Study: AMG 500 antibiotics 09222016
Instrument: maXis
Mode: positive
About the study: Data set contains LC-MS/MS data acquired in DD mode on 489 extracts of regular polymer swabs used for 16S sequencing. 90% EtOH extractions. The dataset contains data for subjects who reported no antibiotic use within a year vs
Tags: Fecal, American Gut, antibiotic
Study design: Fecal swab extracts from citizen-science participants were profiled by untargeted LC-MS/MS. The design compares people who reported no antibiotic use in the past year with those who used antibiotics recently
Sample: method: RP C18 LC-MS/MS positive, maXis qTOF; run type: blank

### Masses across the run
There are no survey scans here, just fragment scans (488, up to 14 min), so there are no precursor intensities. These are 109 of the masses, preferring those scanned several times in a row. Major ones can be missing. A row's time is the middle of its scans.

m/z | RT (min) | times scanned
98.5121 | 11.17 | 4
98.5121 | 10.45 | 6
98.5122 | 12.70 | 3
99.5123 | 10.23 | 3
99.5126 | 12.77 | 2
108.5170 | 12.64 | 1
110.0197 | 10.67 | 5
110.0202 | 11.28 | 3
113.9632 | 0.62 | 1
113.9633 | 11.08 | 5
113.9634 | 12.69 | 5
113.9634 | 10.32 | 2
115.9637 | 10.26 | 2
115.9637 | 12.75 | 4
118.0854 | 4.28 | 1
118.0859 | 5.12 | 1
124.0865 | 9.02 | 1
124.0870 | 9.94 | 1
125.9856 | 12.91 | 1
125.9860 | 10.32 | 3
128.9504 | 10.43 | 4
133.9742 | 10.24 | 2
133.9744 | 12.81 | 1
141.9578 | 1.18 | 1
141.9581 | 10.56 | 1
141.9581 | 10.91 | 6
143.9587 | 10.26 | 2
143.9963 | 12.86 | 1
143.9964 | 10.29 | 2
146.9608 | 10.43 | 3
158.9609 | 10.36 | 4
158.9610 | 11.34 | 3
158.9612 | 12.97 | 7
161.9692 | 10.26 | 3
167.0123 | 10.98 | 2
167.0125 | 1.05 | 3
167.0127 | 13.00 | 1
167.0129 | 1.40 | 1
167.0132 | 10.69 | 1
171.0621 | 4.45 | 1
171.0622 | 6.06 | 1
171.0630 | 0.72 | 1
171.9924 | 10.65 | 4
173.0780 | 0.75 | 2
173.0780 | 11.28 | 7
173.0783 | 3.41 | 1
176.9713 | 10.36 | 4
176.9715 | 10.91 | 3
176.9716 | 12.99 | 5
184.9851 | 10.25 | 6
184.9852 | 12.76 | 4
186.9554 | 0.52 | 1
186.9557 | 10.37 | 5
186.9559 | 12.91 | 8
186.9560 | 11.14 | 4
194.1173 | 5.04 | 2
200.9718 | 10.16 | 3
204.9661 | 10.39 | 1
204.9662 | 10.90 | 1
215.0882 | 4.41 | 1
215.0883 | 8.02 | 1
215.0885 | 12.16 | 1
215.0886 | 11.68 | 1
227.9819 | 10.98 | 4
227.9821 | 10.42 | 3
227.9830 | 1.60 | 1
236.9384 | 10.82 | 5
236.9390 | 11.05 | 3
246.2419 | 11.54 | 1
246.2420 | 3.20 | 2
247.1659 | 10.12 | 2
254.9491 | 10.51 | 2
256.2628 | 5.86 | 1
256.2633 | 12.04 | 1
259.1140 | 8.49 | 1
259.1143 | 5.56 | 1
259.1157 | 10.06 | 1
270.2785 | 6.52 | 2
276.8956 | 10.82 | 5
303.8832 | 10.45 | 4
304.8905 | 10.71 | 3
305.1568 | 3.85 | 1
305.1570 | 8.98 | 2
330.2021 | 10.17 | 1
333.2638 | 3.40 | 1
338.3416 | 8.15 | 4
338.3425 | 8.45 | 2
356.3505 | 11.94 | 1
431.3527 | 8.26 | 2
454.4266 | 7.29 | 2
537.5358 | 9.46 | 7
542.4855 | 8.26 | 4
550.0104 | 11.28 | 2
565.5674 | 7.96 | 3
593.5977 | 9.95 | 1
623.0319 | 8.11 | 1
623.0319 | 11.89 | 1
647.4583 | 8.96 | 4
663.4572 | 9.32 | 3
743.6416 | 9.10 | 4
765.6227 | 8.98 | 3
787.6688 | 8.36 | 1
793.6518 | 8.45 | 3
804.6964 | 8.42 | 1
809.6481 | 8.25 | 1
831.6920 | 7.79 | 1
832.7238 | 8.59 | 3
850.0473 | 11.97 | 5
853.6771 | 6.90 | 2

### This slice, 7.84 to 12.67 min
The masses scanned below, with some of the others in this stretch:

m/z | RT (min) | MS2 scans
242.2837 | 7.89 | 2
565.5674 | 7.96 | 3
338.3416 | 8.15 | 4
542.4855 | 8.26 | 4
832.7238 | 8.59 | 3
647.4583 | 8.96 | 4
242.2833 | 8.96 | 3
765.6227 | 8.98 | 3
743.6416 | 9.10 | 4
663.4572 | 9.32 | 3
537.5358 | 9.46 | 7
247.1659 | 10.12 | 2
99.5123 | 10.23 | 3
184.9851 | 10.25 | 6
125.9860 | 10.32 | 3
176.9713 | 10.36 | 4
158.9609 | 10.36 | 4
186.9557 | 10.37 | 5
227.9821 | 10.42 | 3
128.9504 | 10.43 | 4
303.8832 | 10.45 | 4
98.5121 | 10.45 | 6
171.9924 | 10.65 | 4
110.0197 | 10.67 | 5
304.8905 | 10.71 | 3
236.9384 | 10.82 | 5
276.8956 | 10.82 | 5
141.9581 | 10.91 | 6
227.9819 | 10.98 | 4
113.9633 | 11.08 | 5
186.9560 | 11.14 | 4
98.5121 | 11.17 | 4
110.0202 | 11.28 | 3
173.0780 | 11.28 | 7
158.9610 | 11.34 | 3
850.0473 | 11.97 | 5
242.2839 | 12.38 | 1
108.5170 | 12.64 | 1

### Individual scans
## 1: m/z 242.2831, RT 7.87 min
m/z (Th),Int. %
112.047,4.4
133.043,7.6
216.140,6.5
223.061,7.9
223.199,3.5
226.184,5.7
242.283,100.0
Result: Tentative composition C16H36N+. This scan alone may not settle the call.

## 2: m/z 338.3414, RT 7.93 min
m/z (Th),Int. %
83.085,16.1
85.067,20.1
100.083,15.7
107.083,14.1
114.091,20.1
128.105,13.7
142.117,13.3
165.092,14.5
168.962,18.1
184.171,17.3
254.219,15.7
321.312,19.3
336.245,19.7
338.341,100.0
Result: Likely formula C22H43NO ([M+H]+, ion C22H44NO+). Much of the strong signal is not assigned to this ion.

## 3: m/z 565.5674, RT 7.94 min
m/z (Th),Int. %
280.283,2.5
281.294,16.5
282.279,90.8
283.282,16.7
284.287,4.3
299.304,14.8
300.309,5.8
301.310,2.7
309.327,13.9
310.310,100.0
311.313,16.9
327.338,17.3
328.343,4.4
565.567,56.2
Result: Assigned ions: 327.338 C20H43N2O+, 310.310 C20H40NO+, 282.279 C18H36NO+, 281.294 C18H37N2+. [M+H]+ of C36H72N2O2; probably N-[2-(hexadecanoylamino)ethyl]octadecanamide, CCCCCCCCCCCCCCCCCC(=O)NCCNC(=O)CCCCCCCCCCCCCCC or a near isomer. Estimated probability 0.73.

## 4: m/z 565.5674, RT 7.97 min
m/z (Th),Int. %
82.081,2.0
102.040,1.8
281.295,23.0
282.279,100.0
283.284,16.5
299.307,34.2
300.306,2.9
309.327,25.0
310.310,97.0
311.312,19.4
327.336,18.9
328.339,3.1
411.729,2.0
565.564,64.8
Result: [M+H]+ of C36H72N2O2; probably N-[2-(hexadecanoylamino)ethyl]octadecanamide, CCCCCCCCCCCCCCCCCC(=O)NCCNC(=O)CCCCCCCCCCCCCCC or a near isomer. Estimated probability 0.73. Likely class: Fatty Acyls.

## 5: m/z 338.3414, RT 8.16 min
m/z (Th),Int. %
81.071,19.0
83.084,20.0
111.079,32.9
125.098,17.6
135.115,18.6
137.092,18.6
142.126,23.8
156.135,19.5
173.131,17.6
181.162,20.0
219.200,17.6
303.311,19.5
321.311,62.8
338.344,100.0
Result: Unknown.

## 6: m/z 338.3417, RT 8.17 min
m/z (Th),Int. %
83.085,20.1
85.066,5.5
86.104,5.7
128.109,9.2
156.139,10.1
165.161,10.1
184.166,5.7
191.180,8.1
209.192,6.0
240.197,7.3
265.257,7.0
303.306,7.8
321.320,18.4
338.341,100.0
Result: Likely the lipid FA 22:1 amide (C22H43NO, [M+H]+).

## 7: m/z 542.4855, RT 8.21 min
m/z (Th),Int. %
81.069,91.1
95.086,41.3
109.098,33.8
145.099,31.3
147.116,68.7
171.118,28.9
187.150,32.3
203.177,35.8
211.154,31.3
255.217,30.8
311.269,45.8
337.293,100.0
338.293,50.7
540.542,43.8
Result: No annotation.

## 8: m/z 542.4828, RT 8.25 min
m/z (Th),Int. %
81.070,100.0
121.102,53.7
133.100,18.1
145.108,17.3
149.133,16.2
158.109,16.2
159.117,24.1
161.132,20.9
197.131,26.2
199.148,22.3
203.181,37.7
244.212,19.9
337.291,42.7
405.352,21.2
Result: Unassigned.

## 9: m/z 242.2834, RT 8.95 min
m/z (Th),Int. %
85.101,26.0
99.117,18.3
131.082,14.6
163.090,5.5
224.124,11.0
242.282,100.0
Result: Ion formula C16H36N+; adduct and structure open. Estimated probability 1.00. Likely class: Organonitrogen compounds.

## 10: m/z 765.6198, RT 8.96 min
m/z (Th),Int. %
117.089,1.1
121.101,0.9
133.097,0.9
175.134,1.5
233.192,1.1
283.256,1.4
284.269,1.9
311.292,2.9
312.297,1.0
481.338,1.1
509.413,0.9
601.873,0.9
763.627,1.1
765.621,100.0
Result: Tentative composition C44H86NaO8+. Another ion of the same compound would help confirm this.

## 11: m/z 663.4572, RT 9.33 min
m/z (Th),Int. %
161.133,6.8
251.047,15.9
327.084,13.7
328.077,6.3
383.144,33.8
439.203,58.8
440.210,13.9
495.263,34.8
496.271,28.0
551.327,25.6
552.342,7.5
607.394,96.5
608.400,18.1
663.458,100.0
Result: Level 3: C42H63O4P | [M+H]+ | Tris(2,4-di-tert-butylphenyl)phosphate or isomer | CC(C)(C)c1ccc(OP(=O)(Oc2ccc(C(C)(C)C)cc2C(C)(C)C)Oc2ccc(C(C)(C)C)cc2C(C)(C)C)c(C(C)(C)C)c1. Class: Organic phosphoric acids and derivatives.

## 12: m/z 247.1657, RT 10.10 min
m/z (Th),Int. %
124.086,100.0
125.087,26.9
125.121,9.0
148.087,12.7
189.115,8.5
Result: Ion formula C12H19N6+; adduct and structure open. Estimated probability 0.92.

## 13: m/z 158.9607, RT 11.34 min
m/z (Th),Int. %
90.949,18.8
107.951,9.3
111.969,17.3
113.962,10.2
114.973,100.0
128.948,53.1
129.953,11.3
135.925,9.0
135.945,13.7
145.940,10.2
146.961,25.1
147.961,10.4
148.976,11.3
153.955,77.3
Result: Likely inorganic or metal-containing ion. Estimated probability 0.80.

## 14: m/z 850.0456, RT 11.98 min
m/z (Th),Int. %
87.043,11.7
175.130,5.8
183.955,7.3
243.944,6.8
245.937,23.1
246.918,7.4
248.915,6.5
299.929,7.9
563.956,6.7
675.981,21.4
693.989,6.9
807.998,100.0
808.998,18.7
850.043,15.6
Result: Losses from the precursor: C3H6 to 807.998.

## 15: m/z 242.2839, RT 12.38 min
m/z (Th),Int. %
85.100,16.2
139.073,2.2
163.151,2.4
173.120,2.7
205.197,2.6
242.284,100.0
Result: Ion formula C16H36N+; adduct and structure open. Estimated probability 1.00. Likely class: Organonitrogen compounds.

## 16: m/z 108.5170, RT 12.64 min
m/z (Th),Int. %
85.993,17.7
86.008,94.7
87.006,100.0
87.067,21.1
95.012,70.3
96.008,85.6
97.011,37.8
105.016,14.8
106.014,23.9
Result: No confident match or formula.

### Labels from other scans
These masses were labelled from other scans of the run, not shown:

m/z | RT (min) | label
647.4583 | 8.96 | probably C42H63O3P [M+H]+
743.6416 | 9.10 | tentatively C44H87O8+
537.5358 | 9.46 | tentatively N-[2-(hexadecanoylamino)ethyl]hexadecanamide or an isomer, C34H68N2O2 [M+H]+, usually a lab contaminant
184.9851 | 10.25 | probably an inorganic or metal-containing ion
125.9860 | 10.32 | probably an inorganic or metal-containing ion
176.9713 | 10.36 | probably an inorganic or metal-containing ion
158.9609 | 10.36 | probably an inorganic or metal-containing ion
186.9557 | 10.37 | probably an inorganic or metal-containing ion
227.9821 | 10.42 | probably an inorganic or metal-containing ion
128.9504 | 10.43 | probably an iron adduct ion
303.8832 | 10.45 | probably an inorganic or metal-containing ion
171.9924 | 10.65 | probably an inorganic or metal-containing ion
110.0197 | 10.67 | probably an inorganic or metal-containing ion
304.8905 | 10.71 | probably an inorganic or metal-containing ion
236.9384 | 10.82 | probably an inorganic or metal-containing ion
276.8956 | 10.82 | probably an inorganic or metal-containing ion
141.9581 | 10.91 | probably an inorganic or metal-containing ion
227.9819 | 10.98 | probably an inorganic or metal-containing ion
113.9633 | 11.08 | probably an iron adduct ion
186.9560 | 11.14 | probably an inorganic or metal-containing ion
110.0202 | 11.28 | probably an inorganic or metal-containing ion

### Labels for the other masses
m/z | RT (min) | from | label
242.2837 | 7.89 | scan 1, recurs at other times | tentatively C16H36N+ (perhaps background, or a peak's tail)
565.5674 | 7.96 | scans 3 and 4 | likely N-[2-(hexadecanoylamino)ethyl]octadecanamide or an isomer, C36H72N2O2 [M+H]+, usually a lab contaminant
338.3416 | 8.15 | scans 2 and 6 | likely FA 22:1 amide, C22H43NO [M+H]+, usually a lab contaminant
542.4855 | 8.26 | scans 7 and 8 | unassigned
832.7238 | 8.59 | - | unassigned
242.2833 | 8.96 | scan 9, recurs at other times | C16H36N+ (perhaps background, or a peak's tail)
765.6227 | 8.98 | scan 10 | tentatively C44H86NaO8+
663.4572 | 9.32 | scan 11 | tentatively Tris(2,4-di-tert-butylphenyl)phosphate or an isomer, C42H63O4P [M+H]+, usually a lab contaminant
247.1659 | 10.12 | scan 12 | C12H19N6+
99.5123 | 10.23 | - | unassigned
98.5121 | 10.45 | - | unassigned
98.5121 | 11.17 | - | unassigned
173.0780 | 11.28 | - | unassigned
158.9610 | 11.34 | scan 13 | probably an inorganic or metal-containing ion
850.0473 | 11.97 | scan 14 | unassigned
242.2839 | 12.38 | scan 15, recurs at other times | C16H36N+ (perhaps background, or a peak's tail)
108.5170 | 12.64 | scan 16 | unassigned